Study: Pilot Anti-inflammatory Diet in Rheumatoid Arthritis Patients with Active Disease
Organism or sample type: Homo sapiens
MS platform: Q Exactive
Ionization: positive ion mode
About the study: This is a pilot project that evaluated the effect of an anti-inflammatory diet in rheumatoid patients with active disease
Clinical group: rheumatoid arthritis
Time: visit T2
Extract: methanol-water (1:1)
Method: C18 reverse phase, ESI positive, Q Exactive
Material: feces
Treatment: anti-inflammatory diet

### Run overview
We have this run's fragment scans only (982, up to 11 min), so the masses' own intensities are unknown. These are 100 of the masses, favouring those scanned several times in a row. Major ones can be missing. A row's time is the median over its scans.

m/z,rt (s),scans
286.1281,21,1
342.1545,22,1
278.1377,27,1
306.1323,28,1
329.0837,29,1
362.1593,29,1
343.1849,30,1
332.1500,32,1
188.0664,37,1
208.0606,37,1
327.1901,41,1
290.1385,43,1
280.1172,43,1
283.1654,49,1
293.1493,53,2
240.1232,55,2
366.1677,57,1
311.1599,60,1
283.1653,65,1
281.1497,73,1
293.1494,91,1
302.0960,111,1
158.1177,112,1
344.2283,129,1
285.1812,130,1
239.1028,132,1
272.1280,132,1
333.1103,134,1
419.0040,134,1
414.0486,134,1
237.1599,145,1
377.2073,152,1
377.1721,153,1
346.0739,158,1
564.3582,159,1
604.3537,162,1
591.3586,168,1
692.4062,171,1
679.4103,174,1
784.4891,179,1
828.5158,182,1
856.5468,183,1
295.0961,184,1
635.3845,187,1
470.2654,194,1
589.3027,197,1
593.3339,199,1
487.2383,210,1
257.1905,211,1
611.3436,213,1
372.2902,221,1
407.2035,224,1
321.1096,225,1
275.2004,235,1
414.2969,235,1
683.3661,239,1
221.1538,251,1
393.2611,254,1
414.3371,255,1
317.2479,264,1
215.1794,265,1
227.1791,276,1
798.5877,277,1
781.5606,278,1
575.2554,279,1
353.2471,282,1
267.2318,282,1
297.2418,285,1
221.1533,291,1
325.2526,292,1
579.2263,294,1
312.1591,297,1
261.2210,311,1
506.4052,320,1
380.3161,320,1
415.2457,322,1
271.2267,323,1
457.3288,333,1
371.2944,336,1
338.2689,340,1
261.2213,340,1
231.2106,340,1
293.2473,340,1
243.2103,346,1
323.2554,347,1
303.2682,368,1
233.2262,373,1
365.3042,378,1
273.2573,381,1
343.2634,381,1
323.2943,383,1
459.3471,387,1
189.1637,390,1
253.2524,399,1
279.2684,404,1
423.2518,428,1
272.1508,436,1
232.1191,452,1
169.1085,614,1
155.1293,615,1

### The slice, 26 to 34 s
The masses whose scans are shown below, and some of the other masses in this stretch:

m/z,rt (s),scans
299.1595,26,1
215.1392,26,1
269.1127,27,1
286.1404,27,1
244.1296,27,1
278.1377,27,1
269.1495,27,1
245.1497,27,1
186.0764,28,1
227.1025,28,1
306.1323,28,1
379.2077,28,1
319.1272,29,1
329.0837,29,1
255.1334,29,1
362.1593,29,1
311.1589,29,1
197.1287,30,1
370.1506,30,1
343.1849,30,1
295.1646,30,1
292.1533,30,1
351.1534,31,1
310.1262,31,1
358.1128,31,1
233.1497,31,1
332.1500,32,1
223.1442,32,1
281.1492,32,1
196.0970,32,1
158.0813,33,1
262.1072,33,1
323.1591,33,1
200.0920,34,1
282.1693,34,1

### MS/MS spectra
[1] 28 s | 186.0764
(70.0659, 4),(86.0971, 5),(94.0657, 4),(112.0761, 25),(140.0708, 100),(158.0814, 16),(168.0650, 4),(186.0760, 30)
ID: Composition C8H12NO4+; not identified further.
Peak formulas, by exact mass:
m/z 70.0659 C4H8N+
m/z 86.0971 C5H12N+ (C3O4 lost)
m/z 94.0657 C6H8N+ (C2H4O4 lost)
m/z 112.0761 C6H10NO+ (C2H2O3 lost)
m/z 140.0708 C7H10NO2+ (CH2O2 lost)
m/z 158.0814 C7H12NO3+ (CO lost)
m/z 168.0650 C8H10NO3+ (H2O lost)
m/z 186.0760 C8H12NO4+ precursor

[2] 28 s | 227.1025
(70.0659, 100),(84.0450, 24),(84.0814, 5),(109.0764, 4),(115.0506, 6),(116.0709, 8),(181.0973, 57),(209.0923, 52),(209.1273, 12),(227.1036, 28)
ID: Composition C10H15N2O4+; not identified further.
Peak formulas, by exact mass:
m/z 70.0659 C4H8N+
m/z 84.0450 C4H6NO+
m/z 84.0814 C5H10N+
m/z 109.0764 C6H9N2+
m/z 115.0506 C4H7N2O2+
m/z 116.0709 C5H10NO2+
m/z 181.0973 C9H13N2O2+ (CH2O2 lost)
m/z 209.0923 C10H13N2O3+ (H2O lost)
m/z 227.1036 C10H15N2O4+ precursor

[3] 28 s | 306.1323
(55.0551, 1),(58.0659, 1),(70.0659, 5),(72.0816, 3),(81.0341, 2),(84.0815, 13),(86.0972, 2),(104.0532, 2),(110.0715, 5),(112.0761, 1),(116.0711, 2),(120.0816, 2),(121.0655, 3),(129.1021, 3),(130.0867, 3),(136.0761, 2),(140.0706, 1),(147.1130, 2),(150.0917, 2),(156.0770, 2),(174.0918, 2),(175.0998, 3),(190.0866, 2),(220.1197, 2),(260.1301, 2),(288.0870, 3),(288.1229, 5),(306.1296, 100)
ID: Mass differences fit H2O to 288.1229. Small ions: 156.0770 C6H10N3O2+, 150.0917 C9H12NO+, 147.1130 C6H15N2O2+, 140.0706 C7H10NO2+, 136.0761 C8H10NO+, 130.0867 C6H12NO2+, 121.0655 C8H9O+, 120.0816 C8H10N+, 116.0711 C5H10NO2+, 112.0761 C6H10NO+, 110.0715 C5H8N3+, 86.0972 C5H12N+, 84.0815 C5H10N+, 81.0341 C5H5O+, 70.0659 C4H8N+, 58.0659 C3H8N+. Possible markers: 110.0715 (histidine immonium), 86.0972 (leucine or isoleucine immonium), 84.0815 (lysine or pipecolate immonium).

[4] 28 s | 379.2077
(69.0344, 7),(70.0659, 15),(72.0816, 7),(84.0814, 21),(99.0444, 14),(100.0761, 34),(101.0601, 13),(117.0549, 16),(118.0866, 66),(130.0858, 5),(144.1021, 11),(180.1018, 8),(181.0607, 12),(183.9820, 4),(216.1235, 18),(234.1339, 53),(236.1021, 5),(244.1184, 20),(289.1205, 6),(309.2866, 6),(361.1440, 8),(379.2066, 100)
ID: Likely formula C16H30N2O8 ([M+H]+, ion C16H31N2O8+).
Peak formulas, by exact mass:
m/z 69.0344 C4H5O+
m/z 70.0659 C4H8N+
m/z 72.0816 C4H10N+
m/z 84.0814 C5H10N+
m/z 99.0444 C5H7O2+
m/z 100.0761 C5H10NO+
m/z 101.0601 C5H9O2+
m/z 117.0549 C5H9O3+
m/z 118.0866 C5H12NO2+
m/z 130.0858 C6H12NO2+
m/z 144.1021 C7H14NO2+
m/z 180.1018 C10H14NO2+
m/z 181.0607 C8H9N2O3+
m/z 216.1235 C10H18NO4+
m/z 234.1339 C10H20NO5+
m/z 244.1184 C11H18NO5+
m/z 379.2066 C16H31N2O8+ precursor

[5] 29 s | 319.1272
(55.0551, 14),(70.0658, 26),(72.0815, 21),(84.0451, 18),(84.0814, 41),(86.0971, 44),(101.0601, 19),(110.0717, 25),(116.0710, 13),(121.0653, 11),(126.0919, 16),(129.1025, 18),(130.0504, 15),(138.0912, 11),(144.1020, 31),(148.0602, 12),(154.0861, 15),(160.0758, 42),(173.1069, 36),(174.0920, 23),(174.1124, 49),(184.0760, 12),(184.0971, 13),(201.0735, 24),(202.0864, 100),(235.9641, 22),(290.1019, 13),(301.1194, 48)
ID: Small ions: 144.1020 C7H14NO2+, 130.0504 C5H8NO3+, 129.1025 C6H13N2O+, 126.0919 C7H12NO+, 121.0653 C8H9O+, 116.0710 C5H10NO2+, 110.0717 C5H8N3+, 101.0601 C5H9O2+, 86.0971 C5H12N+, 84.0814 C5H10N+, 84.0451 C4H6NO+, 72.0815 C4H10N+, 70.0658 C4H8N+. Possible markers: 110.0717 (histidine immonium), 84.0814 (lysine or pipecolate immonium), 84.0451 (glutamate or glutamine fragment).

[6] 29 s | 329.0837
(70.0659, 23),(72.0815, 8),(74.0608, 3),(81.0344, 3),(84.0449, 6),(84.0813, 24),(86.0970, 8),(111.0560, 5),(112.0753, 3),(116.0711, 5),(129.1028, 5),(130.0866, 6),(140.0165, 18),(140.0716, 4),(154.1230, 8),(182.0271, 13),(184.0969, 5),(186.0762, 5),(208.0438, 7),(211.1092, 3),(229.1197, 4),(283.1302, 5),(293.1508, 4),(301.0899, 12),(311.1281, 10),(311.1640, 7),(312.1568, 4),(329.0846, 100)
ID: Mass differences fit CO to 301.0899. Small ions: 116.0711 C5H10NO2+, 111.0560 C5H7N2O+, 86.0970 C5H12N+, 84.0813 C5H10N+, 84.0449 C4H6NO+, 74.0608 C3H8NO+, 72.0815 C4H10N+. Possible markers: 86.0970 (leucine or isoleucine immonium), 84.0813 (lysine or pipecolate immonium), 84.0449 (glutamate or glutamine fragment).

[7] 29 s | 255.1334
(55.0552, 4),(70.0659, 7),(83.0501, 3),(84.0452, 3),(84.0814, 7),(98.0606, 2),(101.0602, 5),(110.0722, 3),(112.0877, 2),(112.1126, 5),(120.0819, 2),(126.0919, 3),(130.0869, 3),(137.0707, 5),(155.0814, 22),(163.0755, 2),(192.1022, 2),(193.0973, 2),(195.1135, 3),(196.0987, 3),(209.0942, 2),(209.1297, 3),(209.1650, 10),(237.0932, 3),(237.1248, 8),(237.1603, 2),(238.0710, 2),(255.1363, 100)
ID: Mass differences fit C2H4O2 to 195.1135, C5H7NO3 to 126.0919. Small ions: 130.0869 C6H12NO2+, 126.0919 C7H12NO+, 112.1126 C7H14N+, 101.0602 C5H9O2+, 98.0606 C5H8NO+, 84.0814 C5H10N+, 84.0452 C4H6NO+, 70.0659 C4H8N+. Possible markers: 84.0814 (lysine or pipecolate immonium), 70.0659 (proline immonium).

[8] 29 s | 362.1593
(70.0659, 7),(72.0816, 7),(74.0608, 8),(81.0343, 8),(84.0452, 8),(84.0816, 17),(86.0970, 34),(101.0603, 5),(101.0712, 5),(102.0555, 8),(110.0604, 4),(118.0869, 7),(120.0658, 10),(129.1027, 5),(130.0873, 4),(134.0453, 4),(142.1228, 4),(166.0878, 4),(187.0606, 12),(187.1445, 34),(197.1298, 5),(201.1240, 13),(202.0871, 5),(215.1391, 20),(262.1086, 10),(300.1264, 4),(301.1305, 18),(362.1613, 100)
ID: Small ions: 142.1228 C8H16NO+, 129.1027 C6H13N2O+, 120.0658 C4H10NO3+, 118.0869 C5H12NO2+, 110.0604 C6H8NO+, 102.0555 C4H8NO2+, 101.0712 C4H9N2O+, 101.0603 C5H9O2+, 86.0970 C5H12N+, 84.0816 C5H10N+, 84.0452 C4H6NO+, 81.0343 C5H5O+, 74.0608 C3H8NO+, 72.0816 C4H10N+. Possible markers: 86.0970 (leucine or isoleucine immonium), 84.0816 (lysine or pipecolate immonium), 84.0452 (glutamate or glutamine fragment).

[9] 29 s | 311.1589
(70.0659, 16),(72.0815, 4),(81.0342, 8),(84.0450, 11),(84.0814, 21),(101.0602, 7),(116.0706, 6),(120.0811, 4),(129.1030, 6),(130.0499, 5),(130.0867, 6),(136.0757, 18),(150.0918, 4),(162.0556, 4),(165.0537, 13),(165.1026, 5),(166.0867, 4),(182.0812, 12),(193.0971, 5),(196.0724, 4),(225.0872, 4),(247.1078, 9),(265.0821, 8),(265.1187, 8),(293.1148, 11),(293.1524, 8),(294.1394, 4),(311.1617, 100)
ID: Ion formula probably C15H23N2O5+. This scan alone may not settle the call.
Peak formulas, by exact mass:
m/z 70.0659 C4H8N+
m/z 72.0815 C4H10N+
m/z 81.0342 C5H5O+
m/z 84.0450 C4H6NO+
m/z 84.0814 C5H10N+
m/z 101.0602 C5H9O2+
m/z 116.0706 C5H10NO2+
m/z 120.0811 C8H10N+
m/z 129.1030 C6H13N2O+
m/z 130.0499 C5H8NO3+
m/z 130.0867 C6H12NO2+
m/z 136.0757 C8H10NO+
m/z 150.0918 C9H12NO+
m/z 162.0556 C9H8NO2+
m/z 165.1026 C9H13N2O+
m/z 166.0867 C9H12NO2+
m/z 182.0812 C9H12NO3+
m/z 193.0971 C10H13N2O2+
m/z 225.0872 C10H13N2O4+ (C5H10O lost)
m/z 247.1078 C13H15N2O3+
m/z 265.1187 C13H17N2O4+ (C2H6O lost)
m/z 311.1617 C15H23N2O5+ precursor

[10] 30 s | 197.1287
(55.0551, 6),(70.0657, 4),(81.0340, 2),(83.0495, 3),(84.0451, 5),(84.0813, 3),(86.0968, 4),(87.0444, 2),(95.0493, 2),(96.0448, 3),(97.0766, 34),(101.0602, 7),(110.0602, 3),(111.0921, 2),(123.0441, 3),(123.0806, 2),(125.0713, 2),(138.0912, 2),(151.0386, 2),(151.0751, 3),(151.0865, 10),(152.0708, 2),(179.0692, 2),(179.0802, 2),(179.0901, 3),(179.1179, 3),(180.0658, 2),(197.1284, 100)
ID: Ion formula probably C10H17N2O2+.
Peak formulas, by exact mass:
m/z 55.0551 C4H7+
m/z 70.0657 C4H8N+
m/z 81.0340 C5H5O+
m/z 83.0495 C5H7O+
m/z 84.0451 C4H6NO+
m/z 84.0813 C5H10N+
m/z 86.0968 C5H12N+
m/z 87.0444 C4H7O2+
m/z 95.0493 C6H7O+
m/z 96.0448 C5H6NO+
m/z 97.0766 C5H9N2+
m/z 101.0602 C5H9O2+ (C5H8N2 lost)
m/z 110.0602 C6H8NO+ (C4H9NO lost)
m/z 111.0921 C6H11N2+ (C4H6O2 lost)
m/z 123.0441 C7H7O2+ (C3H10N2 lost)
m/z 123.0806 C8H11O+ (C2H6N2O lost)
m/z 125.0713 C6H9N2O+ (C4H8O lost)
m/z 138.0912 C8H12NO+ (C2H5NO lost)
m/z 151.0751 C9H11O2+ (CH6N2 lost)
m/z 151.0865 C8H11N2O+ (C2H6O lost)
m/z 152.0708 C8H10NO2+ (C2H7N lost)
m/z 179.1179 C10H15N2O+ (H2O lost)
m/z 197.1284 C10H17N2O2+ precursor

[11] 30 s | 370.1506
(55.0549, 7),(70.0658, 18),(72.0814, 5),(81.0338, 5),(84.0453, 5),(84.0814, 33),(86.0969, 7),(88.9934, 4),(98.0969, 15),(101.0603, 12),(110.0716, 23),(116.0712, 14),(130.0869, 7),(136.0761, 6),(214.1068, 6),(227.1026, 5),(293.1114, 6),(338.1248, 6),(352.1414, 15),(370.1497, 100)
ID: Mass differences fit H2O to 352.1414, CH4O to 338.1248. Tentative formulas, best first: C18H20N5O4+ 0.61. If right, neutral C18H19N5O4, [M+H]+. Under C18H20N5O4+: fragments: 352.1414 C18H18N5O3+, 338.1248 C17H16N5O3+, 227.1026 C10H15N2O4+, 136.0761 C8H10NO+, 130.0869 C6H12NO2+, 116.0712 C5H10NO2+, 110.0716 C5H8N3+, 101.0603 C5H9O2+, 98.0969 C6H12N+, 86.0969 C5H12N+, 84.0814 C5H10N+, 84.0453 C4H6NO+, 81.0338 C5H5O+, 72.0814 C4H10N+, 70.0658 C4H8N+, 55.0549 C4H7+.

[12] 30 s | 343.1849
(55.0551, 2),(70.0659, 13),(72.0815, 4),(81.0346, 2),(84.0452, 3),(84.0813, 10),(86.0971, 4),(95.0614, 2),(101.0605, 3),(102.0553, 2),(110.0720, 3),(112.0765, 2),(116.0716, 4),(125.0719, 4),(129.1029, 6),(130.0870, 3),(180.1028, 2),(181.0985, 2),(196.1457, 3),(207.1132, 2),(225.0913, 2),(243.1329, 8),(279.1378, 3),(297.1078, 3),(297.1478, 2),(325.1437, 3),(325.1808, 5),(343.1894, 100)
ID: Small ions: 130.0870 C6H12NO2+, 129.1029 C6H13N2O+, 112.0765 C6H10NO+, 102.0553 C4H8NO2+, 101.0605 C5H9O2+, 86.0971 C5H12N+, 84.0813 C5H10N+, 72.0815 C4H10N+, 70.0659 C4H8N+. Possible markers: 86.0971 (leucine or isoleucine immonium), 84.0813 (lysine or pipecolate immonium), 70.0659 (proline immonium).

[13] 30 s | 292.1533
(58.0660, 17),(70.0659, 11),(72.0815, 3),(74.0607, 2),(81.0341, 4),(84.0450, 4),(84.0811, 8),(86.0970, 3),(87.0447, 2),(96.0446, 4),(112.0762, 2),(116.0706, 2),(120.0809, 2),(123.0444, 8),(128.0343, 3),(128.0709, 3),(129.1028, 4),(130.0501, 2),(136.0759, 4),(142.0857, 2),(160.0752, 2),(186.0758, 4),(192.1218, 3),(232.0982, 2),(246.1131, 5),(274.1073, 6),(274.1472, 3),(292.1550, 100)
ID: Mass differences fit C2H6O to 246.1131. Small ions: 136.0759 C8H10NO+, 130.0501 C5H8NO3+, 129.1028 C6H13N2O+, 128.0709 C6H10NO2+, 128.0343 C5H6NO3+, 123.0444 C7H7O2+, 120.0809 C8H10N+, 116.0706 C5H10NO2+, 112.0762 C6H10NO+, 96.0446 C5H6NO+, 87.0447 C4H7O2+, 86.0970 C5H12N+, 84.0811 C5H10N+, 84.0450 C4H6NO+, 81.0341 C5H5O+, 74.0607 C3H8NO+, 72.0815 C4H10N+, 70.0659 C4H8N+. Possible markers: 136.0759 (tyrosine immonium), 86.0970 (leucine or isoleucine immonium), 84.0811 (lysine or pipecolate immonium).

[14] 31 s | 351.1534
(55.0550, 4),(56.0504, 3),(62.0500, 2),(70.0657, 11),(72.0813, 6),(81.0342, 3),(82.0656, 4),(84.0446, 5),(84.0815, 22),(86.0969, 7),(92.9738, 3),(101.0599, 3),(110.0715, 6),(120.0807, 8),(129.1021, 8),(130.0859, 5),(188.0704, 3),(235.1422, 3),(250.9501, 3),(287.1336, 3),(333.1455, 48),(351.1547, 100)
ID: Ion formula probably C15H24N2NaO6+. Another ion of the same compound would help confirm this.
Peak formulas, by exact mass:
m/z 55.0550 C4H7+
m/z 56.0504 C3H6N+
m/z 70.0657 C4H8N+
m/z 72.0813 C4H10N+
m/z 81.0342 C5H5O+
m/z 82.0656 C5H8N+
m/z 84.0446 C4H6NO+
m/z 84.0815 C5H10N+
m/z 86.0969 C5H12N+
m/z 101.0599 C5H9O2+
m/z 120.0807 C8H10N+
m/z 129.1021 C6H13N2O+
m/z 130.0859 C6H12NO2+
m/z 188.0704 C11H10NO2+
m/z 235.1422 C11H20N2NaO2+
m/z 351.1547 C15H24N2NaO6+ precursor

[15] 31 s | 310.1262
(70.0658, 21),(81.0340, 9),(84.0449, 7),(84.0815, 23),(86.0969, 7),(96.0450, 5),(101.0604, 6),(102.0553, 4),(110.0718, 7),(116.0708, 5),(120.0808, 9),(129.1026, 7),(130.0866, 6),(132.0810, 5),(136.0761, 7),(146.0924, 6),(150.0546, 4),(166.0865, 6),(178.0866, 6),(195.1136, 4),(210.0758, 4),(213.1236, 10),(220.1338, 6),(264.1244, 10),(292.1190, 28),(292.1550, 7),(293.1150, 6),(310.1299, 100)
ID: Small ions: 146.0924 C5H12N3O2+, 136.0761 C8H10NO+, 132.0810 C9H10N+, 130.0866 C6H12NO2+, 129.1026 C6H13N2O+, 120.0808 C8H10N+, 116.0708 C5H10NO2+, 110.0718 C5H8N3+, 102.0553 C4H8NO2+, 101.0604 C5H9O2+, 96.0450 C5H6NO+, 86.0969 C5H12N+, 84.0815 C5H10N+, 84.0449 C4H6NO+, 81.0340 C5H5O+, 70.0658 C4H8N+. Possible markers: 136.0761 (tyrosine immonium), 120.0808 (phenylalanine immonium), 110.0718 (histidine immonium).

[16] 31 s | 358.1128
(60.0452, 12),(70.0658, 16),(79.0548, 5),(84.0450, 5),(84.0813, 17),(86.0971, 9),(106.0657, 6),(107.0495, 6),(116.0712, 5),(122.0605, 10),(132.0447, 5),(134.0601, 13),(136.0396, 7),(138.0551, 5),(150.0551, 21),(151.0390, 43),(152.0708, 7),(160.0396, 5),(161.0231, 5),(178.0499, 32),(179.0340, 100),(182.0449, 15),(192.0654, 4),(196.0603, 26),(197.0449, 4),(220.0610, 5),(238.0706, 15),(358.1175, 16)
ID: Composition C15H20NO9+; not identified further.
Peak formulas, by exact mass:
m/z 60.0452 C2H6NO+
m/z 70.0658 C4H8N+
m/z 79.0548 C6H7+
m/z 84.0450 C4H6NO+
m/z 84.0813 C5H10N+
m/z 86.0971 C5H12N+
m/z 106.0657 C7H8N+
m/z 107.0495 C7H7O+
m/z 116.0712 C5H10NO2+
m/z 122.0605 C7H8NO+
m/z 132.0447 C8H6NO+
m/z 134.0601 C8H8NO+
m/z 136.0396 C7H6NO2+
m/z 138.0551 C7H8NO2+
m/z 150.0551 C8H8NO2+
m/z 151.0390 C8H7O3+
m/z 152.0708 C8H10NO2+
m/z 160.0396 C9H6NO2+
m/z 161.0231 C9H5O3+
m/z 178.0499 C9H8NO3+
m/z 179.0340 C9H7O4+
m/z 182.0449 C8H8NO4+
m/z 192.0654 C10H10NO3+
m/z 196.0603 C9H10NO4+
m/z 197.0449 C9H9O5+
m/z 220.0610 C11H10NO4+
m/z 238.0706 C11H12NO5+
m/z 358.1175 C15H20NO9+ precursor

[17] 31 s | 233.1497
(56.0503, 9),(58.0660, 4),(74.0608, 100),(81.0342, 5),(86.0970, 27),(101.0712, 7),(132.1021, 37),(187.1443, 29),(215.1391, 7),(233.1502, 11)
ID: Likely formula C10H20N2O4 ([M+H]+, ion C10H21N2O4+). Likely class: Carboxylic acids and derivatives.
Peak formulas, by exact mass:
m/z 56.0503 C3H6N+
m/z 58.0660 C3H8N+
m/z 74.0608 C3H8NO+
m/z 81.0342 C5H5O+
m/z 86.0970 C5H12N+
m/z 101.0712 C4H9N2O+
m/z 132.1021 C6H14NO2+
m/z 187.1443 C9H19N2O2+ (CH2O2 lost)
m/z 215.1391 C10H19N2O3+ (H2O lost)
m/z 233.1502 C10H21N2O4+ precursor

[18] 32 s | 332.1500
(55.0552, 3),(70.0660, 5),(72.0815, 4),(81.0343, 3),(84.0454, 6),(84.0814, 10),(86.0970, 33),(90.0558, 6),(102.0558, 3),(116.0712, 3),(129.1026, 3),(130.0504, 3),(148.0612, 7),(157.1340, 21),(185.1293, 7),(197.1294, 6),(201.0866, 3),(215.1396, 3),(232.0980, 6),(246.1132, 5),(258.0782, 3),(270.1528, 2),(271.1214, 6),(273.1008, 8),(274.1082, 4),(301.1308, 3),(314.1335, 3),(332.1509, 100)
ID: Small ions: 157.1340 C8H17N2O+, 130.0504 C5H8NO3+, 129.1026 C6H13N2O+, 116.0712 C5H10NO2+, 102.0558 C4H8NO2+, 90.0558 C3H8NO2+, 86.0970 C5H12N+, 84.0814 C5H10N+, 81.0343 C5H5O+, 72.0815 C4H10N+. Possible markers: 86.0970 (leucine or isoleucine immonium), 84.0814 (lysine or pipecolate immonium).

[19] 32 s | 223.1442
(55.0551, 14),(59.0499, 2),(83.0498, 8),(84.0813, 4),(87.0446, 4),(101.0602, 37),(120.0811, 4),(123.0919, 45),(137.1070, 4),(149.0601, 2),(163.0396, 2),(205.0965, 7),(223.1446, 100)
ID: Ion formula probably C12H19N2O2+.
Peak formulas, by exact mass:
m/z 55.0551 C4H7+
m/z 59.0499 C3H7O+
m/z 83.0498 C5H7O+
m/z 84.0813 C5H10N+
m/z 87.0446 C4H7O2+
m/z 101.0602 C5H9O2+
m/z 120.0811 C8H10N+
m/z 123.0919 C7H11N2+
m/z 137.1070 C8H13N2+ (C4H6O2 lost)
m/z 149.0601 C9H9O2+ (C3H10N2 lost)
m/z 223.1446 C12H19N2O2+ precursor

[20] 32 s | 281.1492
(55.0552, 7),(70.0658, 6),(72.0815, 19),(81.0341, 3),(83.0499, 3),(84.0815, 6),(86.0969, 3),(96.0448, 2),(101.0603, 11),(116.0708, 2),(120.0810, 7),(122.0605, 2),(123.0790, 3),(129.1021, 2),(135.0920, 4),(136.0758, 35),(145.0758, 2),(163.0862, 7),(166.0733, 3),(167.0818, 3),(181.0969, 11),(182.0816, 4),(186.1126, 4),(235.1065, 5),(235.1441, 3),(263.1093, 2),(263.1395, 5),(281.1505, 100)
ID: Likely formula C14H20N2O4 ([M+H]+, ion C14H21N2O4+).
Peak formulas, by exact mass:
m/z 55.0552 C4H7+
m/z 70.0658 C4H8N+
m/z 72.0815 C4H10N+
m/z 81.0341 C5H5O+
m/z 83.0499 C5H7O+
m/z 84.0815 C5H10N+
m/z 86.0969 C5H12N+
m/z 96.0448 C5H6NO+
m/z 101.0603 C5H9O2+
m/z 116.0708 C5H10NO2+
m/z 120.0810 C8H10N+
m/z 122.0605 C7H8NO+
m/z 129.1021 C6H13N2O+
m/z 135.0920 C8H11N2+
m/z 136.0758 C8H10NO+
m/z 145.0758 C9H9N2+
m/z 163.0862 C9H11N2O+
m/z 167.0818 C8H11N2O2+
m/z 181.0969 C9H13N2O2+
m/z 182.0816 C9H12NO3+ (C5H9NO lost)
m/z 186.1126 C9H16NO3+ (C5H5NO lost)
m/z 235.1441 C13H19N2O2+ (CH2O2 lost)
m/z 263.1395 C14H19N2O3+ (H2O lost)
m/z 281.1505 C14H21N2O4+ precursor

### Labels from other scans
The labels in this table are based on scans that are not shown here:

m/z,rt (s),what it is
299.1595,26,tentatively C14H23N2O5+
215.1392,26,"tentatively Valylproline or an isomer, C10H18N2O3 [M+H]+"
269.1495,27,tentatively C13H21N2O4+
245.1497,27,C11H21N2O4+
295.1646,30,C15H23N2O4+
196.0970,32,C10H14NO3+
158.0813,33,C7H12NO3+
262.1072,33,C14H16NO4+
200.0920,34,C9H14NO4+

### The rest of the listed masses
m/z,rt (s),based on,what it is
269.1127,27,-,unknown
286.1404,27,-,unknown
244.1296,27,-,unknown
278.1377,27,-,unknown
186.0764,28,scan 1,C8H12NO4+
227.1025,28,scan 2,C10H15N2O4+
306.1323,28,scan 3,unknown
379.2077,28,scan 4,probably C16H30N2O8 [M+H]+
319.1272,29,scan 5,unknown
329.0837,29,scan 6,unknown
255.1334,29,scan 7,unknown
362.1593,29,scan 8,unknown
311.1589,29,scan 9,tentatively C15H23N2O5+
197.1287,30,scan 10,tentatively C10H17N2O2+
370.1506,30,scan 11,unknown
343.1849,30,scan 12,unknown
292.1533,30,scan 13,unknown
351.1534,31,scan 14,tentatively C15H24N2NaO6+
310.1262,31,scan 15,unknown
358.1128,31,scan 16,C15H20NO9+
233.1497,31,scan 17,probably C10H20N2O4 [M+H]+
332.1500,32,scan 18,unknown
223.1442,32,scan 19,tentatively C12H19N2O2+
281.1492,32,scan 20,probably C14H20N2O4 [M+H]+
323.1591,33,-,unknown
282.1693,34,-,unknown